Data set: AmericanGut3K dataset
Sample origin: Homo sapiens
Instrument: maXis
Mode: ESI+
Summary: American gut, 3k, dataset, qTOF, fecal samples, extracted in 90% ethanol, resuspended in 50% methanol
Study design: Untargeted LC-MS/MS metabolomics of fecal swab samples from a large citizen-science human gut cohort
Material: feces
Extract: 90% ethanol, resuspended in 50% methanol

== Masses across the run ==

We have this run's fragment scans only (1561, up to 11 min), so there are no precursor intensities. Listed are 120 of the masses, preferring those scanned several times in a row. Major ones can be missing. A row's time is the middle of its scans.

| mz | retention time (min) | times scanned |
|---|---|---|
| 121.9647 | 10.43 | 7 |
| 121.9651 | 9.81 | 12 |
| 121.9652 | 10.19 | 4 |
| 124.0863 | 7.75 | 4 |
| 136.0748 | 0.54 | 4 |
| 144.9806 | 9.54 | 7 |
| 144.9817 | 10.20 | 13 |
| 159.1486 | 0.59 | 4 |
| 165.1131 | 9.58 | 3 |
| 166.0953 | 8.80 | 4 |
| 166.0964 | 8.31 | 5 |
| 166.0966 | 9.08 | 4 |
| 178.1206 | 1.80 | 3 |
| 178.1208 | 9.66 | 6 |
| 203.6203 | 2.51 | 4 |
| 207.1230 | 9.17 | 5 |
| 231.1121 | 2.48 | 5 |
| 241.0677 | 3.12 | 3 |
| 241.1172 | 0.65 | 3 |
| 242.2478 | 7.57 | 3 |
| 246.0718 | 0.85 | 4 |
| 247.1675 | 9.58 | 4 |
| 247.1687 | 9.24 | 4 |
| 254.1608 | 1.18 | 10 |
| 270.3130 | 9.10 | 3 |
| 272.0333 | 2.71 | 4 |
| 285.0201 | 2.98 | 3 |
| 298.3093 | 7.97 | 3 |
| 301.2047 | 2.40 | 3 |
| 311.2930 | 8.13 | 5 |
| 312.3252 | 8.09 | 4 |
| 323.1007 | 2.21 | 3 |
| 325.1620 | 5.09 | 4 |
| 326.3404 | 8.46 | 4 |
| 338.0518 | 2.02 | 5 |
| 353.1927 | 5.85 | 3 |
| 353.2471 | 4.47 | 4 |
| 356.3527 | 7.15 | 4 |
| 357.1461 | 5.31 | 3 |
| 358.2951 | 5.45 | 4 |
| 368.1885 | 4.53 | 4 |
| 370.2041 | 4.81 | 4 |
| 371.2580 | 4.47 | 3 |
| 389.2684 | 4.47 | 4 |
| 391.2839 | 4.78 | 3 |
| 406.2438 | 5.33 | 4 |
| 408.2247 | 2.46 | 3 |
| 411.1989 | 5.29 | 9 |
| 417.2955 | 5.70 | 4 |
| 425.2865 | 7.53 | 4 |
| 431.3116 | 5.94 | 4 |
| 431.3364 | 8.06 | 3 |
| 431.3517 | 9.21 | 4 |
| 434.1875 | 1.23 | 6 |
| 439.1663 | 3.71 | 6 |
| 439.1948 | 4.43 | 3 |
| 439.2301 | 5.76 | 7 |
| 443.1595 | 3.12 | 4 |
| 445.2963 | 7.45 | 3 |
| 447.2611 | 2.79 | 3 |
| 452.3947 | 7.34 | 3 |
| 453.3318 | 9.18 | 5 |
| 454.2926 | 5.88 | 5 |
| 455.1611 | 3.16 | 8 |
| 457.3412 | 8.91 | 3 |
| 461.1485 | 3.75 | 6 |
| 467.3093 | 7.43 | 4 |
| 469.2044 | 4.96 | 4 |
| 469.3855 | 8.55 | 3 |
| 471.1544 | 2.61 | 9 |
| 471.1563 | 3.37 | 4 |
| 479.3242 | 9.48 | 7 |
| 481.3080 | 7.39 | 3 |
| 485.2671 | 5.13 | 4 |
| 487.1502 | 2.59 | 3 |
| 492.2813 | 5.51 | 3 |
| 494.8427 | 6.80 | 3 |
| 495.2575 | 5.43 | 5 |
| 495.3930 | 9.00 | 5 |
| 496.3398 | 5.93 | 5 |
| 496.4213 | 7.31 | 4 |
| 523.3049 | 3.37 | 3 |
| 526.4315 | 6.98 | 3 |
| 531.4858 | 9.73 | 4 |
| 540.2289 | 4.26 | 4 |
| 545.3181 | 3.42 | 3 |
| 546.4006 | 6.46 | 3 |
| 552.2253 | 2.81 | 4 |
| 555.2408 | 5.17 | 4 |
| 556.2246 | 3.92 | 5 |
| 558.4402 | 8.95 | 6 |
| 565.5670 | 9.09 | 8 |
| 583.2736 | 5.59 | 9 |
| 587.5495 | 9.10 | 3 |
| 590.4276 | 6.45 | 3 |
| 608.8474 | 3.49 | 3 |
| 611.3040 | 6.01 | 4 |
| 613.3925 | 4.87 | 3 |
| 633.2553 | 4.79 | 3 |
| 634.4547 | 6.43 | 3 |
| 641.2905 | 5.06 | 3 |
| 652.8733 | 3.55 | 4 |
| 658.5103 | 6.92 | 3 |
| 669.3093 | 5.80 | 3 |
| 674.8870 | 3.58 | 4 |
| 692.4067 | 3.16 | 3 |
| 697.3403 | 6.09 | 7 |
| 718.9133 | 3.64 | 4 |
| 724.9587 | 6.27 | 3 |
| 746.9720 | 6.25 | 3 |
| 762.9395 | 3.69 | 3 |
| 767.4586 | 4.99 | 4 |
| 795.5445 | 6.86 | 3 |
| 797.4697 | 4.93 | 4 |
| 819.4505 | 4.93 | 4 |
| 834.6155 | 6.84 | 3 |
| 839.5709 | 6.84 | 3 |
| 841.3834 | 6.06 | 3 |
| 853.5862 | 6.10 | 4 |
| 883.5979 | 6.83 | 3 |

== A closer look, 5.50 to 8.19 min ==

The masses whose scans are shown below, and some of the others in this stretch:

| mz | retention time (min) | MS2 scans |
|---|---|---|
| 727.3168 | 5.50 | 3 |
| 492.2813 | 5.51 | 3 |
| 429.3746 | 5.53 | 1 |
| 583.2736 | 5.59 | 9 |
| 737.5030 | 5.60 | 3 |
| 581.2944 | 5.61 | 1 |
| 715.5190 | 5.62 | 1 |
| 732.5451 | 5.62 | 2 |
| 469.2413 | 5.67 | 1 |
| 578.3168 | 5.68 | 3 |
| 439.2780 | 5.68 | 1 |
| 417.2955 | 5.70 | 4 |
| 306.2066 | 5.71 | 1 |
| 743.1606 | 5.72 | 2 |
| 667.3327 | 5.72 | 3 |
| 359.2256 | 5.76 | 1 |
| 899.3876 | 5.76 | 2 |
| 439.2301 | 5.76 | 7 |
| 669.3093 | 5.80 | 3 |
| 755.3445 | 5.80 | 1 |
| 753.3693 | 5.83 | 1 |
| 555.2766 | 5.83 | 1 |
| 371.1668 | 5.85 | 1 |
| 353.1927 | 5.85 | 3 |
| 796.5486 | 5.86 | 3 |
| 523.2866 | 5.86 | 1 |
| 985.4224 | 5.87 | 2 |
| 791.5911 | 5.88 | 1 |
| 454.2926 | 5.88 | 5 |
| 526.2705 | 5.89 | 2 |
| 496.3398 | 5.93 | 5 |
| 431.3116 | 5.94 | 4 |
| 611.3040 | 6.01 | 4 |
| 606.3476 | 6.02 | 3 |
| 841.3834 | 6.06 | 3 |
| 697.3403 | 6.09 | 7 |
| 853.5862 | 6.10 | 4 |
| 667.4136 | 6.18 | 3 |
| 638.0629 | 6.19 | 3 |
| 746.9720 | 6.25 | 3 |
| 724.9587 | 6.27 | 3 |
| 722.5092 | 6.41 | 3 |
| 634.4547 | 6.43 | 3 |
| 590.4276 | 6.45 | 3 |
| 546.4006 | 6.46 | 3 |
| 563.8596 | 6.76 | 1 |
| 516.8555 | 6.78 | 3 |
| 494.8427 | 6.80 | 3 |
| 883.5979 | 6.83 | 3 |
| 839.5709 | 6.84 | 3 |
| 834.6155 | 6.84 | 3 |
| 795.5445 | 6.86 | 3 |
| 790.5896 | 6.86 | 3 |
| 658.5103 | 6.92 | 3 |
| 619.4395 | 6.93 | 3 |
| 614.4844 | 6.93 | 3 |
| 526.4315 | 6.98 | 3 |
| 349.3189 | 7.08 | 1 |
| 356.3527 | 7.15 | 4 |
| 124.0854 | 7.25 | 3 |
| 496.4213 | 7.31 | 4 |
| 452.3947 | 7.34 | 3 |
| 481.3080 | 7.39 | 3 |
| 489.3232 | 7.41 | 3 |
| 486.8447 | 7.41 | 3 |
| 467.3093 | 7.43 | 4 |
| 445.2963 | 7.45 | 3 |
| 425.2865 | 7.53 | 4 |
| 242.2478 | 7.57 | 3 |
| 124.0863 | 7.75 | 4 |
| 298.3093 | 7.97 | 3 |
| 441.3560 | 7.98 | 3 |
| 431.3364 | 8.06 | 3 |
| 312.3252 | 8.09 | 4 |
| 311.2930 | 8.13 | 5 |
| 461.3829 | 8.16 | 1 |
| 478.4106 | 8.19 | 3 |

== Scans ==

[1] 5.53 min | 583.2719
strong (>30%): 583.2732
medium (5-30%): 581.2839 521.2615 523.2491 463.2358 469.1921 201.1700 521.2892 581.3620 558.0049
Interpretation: Best ion formula, uncertain: C27H44NaO12+. This scan alone may not settle the call.

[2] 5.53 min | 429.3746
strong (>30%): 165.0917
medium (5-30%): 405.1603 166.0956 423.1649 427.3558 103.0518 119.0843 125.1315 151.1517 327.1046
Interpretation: Best ion formula, uncertain: C29H49O2+. This scan alone may not settle the call. Estimated probability 0.79.
Peak assignments:
  119.0843 C9H11+
  125.1315 C9H17+
  165.0917 C10H13O2+

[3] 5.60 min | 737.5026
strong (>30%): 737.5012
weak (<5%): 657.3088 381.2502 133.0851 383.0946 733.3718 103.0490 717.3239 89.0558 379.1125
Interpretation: Best ion formula, uncertain: C36H74NaO13+. Another ion of the same compound would help confirm this.

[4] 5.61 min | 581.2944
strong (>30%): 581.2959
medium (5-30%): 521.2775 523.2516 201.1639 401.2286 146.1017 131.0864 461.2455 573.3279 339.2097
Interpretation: Best ion formula, uncertain: C30H45O11+. This scan alone may not settle the call.

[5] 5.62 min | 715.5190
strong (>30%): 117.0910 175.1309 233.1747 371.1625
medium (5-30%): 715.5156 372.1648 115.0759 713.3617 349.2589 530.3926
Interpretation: Likely PPG (12), CC(O)COC(C)COC(C)COC(C)COC(C)COC(C)COC(C)COC(C)COC(C)COC(C)COC(C)COC(C)CO (C36H74O13, [M+H]+). Estimated probability 0.83. Likely class: Organooxygen compounds.
Peak assignments:
  115.0759 C6H11O2+
  117.0910 C6H13O2+
  233.1747 C12H25O4+
  349.2589 C18H37O6+
  715.5156 C36H75O13+ (precursor)
Ranked candidates for C36H74O13 [M+H]+:
  PPG (12), CC(O)COC(C)COC(C)COC(C)COC(C)COC(C)COC(C)COC(C)COC(C)COC(C)COC(C)COC(C)CO: 83%
  not listed: 17%

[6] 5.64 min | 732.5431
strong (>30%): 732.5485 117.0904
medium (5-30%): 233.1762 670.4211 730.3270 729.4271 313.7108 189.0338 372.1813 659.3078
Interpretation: Best ion formula, uncertain: C36H78NO13+. This scan alone may not settle the call.

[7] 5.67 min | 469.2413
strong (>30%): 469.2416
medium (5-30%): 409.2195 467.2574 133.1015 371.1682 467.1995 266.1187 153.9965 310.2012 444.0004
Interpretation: Precursor loses C2H4O2 to 409.2195. By mass alone: 133.1015 C10H13+. No formula scored well. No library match.

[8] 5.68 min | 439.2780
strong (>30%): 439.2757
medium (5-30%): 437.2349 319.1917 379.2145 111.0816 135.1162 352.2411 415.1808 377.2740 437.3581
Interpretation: Best ion formula, uncertain: C21H40N2NaO6+. Another ion of the same compound would help confirm this.

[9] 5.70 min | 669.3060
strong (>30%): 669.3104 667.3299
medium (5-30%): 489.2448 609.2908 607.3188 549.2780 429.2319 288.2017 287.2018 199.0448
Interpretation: Best ion formula, uncertain: C31H50NaO14+. This scan alone may not settle the call.

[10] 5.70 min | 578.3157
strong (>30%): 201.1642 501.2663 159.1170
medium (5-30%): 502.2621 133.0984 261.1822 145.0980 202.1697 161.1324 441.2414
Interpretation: Best ion formula, uncertain: C27H48NO12+. Estimated probability 0.79.
Peak assignments:
  159.1170 C12H15+
  161.1324 C12H17+
  201.1642 C15H21+
  501.2663 C25H41O10+ (C2H7NO2 lost)
  502.2621 C24H40NO10+ (C3H8O2 lost)

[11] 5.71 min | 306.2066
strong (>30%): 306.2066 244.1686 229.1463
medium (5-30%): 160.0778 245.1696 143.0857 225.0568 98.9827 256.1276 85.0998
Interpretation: C18H28NO3+; most likely C18H27NO3 as [M+H]+. No structure assigned. This scan alone may not settle the call. Estimated probability 0.91.
Peak assignments:
  143.0857 C11H11+
  229.1463 C15H19NO+•
  244.1686 C16H22NO+ (C2H6O2 lost)
  306.2066 C18H28NO3+ (precursor)
Ranked candidates for C18H27NO3 [M+H]+:
  Droxypropine, CCC(=O)C1(c2ccccc2)CCN(CCOCCO)CC1: 42%
  not listed: 58%

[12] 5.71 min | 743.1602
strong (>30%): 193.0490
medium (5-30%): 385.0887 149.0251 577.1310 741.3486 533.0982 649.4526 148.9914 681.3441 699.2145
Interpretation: The ion is C38H31O16+. Estimated probability 0.93.
Peak assignments:
  193.0490 C10H9O4+
  385.0887 C20H17O8+
  577.1310 C30H25O12+
Ranked candidates for C38H30O16 [M+H]+:
  O=C(O)c1ccc(C(=O)OCCOC(=O)c2ccc(C(=O)OCCOC(=O)c3ccc(C(=O)OCCOC(=O)c4ccc(C(=O)O)cc4)cc3)cc2)cc1: 38%
  not listed: 62%

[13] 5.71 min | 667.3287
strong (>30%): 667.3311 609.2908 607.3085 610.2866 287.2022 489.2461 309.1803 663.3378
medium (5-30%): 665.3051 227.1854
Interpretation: Best ion formula, uncertain: C32H52NaO13+. This scan alone may not settle the call.

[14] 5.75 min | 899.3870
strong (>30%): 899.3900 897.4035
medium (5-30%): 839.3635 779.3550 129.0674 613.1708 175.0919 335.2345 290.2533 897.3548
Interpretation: Best ion formula, uncertain: C41H64NaO20+. This scan alone may not settle the call.

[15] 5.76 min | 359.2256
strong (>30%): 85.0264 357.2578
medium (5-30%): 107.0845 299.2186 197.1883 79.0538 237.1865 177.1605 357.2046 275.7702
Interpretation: By mass alone: 107.0845 C8H11+, 79.0538 C6H7+. No formula scored well. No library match.

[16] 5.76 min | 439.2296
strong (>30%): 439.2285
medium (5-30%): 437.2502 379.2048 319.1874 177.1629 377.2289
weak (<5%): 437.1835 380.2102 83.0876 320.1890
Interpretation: Best ion formula, uncertain: C21H36NaO8+.

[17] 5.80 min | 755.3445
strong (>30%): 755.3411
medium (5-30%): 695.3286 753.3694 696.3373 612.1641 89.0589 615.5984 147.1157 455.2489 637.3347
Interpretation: Best ion formula, uncertain: C35H56NaO16+. Another ion of the same compound would help confirm this.

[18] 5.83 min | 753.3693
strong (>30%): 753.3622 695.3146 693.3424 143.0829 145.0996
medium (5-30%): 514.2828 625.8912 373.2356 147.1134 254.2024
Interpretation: Best ion formula, uncertain: C36H58NaO15+. This scan alone may not settle the call.

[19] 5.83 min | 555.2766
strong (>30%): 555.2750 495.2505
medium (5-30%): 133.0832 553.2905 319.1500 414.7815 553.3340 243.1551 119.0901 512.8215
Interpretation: Best ion formula, uncertain: C26H44NaO11+. This scan alone may not settle the call.

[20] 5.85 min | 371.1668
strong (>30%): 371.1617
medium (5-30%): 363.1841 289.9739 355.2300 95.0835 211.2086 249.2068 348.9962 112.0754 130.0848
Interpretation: No formula scored well. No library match.

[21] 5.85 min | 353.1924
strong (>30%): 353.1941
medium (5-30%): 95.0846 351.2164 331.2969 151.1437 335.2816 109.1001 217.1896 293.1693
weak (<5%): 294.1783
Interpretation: Best ion formula, uncertain: C17H30NaO6+. This scan alone may not settle the call.

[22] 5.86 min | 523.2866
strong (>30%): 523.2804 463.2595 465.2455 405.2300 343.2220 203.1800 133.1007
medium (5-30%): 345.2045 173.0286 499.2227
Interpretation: Precursor loses C6H12O6 to 343.2220. By mass alone: 133.1007 C10H13+. No formula scored well. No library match.

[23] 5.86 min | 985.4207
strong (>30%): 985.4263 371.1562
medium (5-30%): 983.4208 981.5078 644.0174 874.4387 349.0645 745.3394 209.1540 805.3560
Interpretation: Precursor loses C6H12O6 to 805.3560. No formula scored well. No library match.

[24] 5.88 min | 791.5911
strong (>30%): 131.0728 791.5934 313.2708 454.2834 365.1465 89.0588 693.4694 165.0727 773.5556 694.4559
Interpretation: Tentatively the lipid PS O-36:2 (C42H80NO9P, [M+NH4]+).

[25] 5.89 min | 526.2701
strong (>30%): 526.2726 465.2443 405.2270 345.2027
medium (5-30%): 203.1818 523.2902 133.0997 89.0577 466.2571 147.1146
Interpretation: No formula scored well. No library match.

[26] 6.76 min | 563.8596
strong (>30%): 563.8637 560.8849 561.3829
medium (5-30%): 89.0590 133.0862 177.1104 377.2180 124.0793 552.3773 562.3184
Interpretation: By mass alone: 133.0862 C6H13O3+, 89.0590 C4H9O2+. Commonly read as 133.0862 (polyethylene glycol unit), 89.0590 (polyethylene glycol unit), though other structures fit. No formula scored well. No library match.

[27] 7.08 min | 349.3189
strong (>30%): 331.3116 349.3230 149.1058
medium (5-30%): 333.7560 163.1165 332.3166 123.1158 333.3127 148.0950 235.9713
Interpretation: By mass alone: 123.1158 C9H15+. No formula scored well. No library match.

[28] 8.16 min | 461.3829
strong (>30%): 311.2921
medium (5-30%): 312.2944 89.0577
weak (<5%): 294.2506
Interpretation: C26H53O6+; most likely C26H52O6 as [M+H]+. No structure assigned. Estimated probability 0.97. Likely class: Fatty Acyls.
Peak assignments:
  311.2921 C20H39O2+
Ranked candidates for C26H52O6 [M+H]+:
  2-[2-[2-(2-hydroxyethoxy)ethoxy]ethoxy]ethyl octadecanoate, CCCCCCCCCCCCCCCCCC(=O)OCCOCCOCCOCCO: 45%
  not listed: 55%

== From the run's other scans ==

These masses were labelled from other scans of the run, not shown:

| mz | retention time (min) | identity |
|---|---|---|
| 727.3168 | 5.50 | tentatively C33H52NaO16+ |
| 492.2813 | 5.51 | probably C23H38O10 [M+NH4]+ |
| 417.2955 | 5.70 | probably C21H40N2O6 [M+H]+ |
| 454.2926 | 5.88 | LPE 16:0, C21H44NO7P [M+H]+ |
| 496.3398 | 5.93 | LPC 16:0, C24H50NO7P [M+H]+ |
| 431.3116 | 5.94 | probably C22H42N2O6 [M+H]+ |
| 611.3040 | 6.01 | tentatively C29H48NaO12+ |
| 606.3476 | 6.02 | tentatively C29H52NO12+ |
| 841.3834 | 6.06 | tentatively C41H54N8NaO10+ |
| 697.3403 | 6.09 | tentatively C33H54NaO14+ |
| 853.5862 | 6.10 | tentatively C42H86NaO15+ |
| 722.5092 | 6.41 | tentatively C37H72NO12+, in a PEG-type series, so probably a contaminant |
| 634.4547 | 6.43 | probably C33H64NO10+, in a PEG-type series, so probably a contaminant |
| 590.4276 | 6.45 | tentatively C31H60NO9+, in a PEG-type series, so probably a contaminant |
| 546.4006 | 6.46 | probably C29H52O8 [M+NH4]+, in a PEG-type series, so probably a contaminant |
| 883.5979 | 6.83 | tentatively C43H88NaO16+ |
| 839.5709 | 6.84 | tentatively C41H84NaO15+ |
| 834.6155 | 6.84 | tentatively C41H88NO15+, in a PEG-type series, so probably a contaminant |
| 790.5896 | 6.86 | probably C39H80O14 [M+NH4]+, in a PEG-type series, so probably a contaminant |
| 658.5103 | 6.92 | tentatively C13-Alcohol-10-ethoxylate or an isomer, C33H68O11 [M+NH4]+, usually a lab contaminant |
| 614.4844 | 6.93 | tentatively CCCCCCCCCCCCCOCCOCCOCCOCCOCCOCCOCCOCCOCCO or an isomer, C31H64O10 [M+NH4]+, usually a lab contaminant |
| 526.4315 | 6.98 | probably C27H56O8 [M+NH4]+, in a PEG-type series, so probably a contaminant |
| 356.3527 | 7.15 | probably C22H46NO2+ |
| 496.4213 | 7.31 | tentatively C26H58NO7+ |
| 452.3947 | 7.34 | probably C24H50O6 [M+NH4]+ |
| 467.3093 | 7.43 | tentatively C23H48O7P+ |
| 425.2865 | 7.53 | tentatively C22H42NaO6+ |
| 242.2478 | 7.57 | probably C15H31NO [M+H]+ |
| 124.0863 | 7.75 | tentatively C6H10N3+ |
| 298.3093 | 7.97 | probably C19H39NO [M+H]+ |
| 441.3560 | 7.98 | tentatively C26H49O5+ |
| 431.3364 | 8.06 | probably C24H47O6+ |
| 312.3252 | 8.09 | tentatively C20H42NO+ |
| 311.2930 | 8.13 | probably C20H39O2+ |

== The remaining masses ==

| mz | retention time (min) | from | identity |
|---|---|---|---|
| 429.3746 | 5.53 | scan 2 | tentatively C29H49O2+ |
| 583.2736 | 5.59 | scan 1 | tentatively C27H44NaO12+ |
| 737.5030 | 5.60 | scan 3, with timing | probably [M+Na]+ of the molecule that gives 715.5190 (likely PPG (12)), usually a lab contaminant |
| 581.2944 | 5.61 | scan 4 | tentatively C30H45O11+ |
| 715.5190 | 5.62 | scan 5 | likely PPG (12), C36H74O13 [M+H]+, usually a lab contaminant |
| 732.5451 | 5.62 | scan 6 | tentatively C36H78NO13+ |
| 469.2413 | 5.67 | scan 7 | unassigned |
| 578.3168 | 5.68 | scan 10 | tentatively C27H48NO12+ |
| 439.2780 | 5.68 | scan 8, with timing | probably [M+Na]+ of the molecule that gives 417.2955 (C21H40N2O6) |
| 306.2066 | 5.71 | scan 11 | probably C18H27NO3 [M+H]+ |
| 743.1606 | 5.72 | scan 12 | C38H31O16+ |
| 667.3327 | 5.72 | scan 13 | tentatively C32H52NaO13+ |
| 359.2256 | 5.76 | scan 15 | unassigned |
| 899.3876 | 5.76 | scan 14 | tentatively C41H64NaO20+ |
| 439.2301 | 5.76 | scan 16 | tentatively C21H36NaO8+ |
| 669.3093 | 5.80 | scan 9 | tentatively C31H50NaO14+ |
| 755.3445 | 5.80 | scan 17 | tentatively C35H56NaO16+ |
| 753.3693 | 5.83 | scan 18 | tentatively C36H58NaO15+ |
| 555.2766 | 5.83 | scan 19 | tentatively C26H44NaO11+ |
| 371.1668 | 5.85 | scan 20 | unassigned |
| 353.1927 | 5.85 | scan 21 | tentatively C17H30NaO6+ |
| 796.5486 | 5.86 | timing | probably [M+Na]+ of the molecule that gives 791.5911 (tentatively PS O-36:2) |
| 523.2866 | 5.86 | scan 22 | unassigned |
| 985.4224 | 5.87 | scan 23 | unassigned |
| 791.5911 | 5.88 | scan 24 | tentatively PS O-36:2, C42H80NO9P [M+NH4]+ |
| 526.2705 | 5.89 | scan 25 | unassigned |
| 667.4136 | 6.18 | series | probably an ethoxylated polymer, one of a series with steps of C2H4O |
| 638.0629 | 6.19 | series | probably an ethoxylated polymer, one of a series with steps of C2H4O |
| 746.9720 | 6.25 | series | probably an ethoxylated polymer, one of a series with steps of C2H4O |
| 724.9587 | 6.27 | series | probably an ethoxylated polymer, one of a series with steps of C2H4O |
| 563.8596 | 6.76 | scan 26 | unassigned |
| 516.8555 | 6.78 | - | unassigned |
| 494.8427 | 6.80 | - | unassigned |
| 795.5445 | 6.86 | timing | probably [M+Na]+ of the molecule that gives 790.5896 (C39H80O14), in a PEG-type series, so probably a contaminant |
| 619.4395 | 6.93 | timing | probably [M+Na]+ of the molecule that gives 614.4844 (tentatively CCCCCCCCCCCCCOCCOCCOCCOCCOCCOCCOCCOCCOCCO or an isomer), usually a lab contaminant |
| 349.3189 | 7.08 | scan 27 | unassigned |
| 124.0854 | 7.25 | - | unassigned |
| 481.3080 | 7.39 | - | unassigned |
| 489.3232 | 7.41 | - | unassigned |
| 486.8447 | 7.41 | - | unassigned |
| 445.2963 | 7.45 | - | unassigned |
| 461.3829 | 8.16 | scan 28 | probably C26H52O6 [M+H]+ |
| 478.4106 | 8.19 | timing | probably [M+NH4]+ of the molecule that gives 461.3829 (C26H52O6) |

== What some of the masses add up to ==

- At 5.62 min, 2 masses probably come from one molecule, likely PPG (12) (C36H74O13), usually a lab contaminant: 715.5190 [M+H]+ and 737.5030 [M+Na]+.
- At 5.70 min, 2 masses probably come from one molecule, C21H40N2O6: 417.2955 [M+H]+ and 439.2780 [M+Na]+.
- At 5.88 min, 2 masses probably come from one molecule, tentatively PS O-36:2 (C42H80NO9P): 791.5911 [M+NH4]+ and 796.5486 [M+Na]+.
- At 6.86 min, 2 masses probably come from one molecule, C39H80O14, in a PEG-type series, so probably a contaminant: 790.5896 [M+NH4]+ and 795.5445 [M+Na]+.
- At 6.93 min, 2 masses probably come from one molecule, tentatively CCCCCCCCCCCCCOCCOCCOCCOCCOCCOCCOCCOCCOCCO or an isomer (C31H64O10), usually a lab contaminant: 614.4844 [M+NH4]+ and 619.4395 [M+Na]+.
- At 8.16 min, 2 masses probably come from one molecule, C26H52O6: 461.3829 [M+H]+ and 478.4106 [M+NH4]+.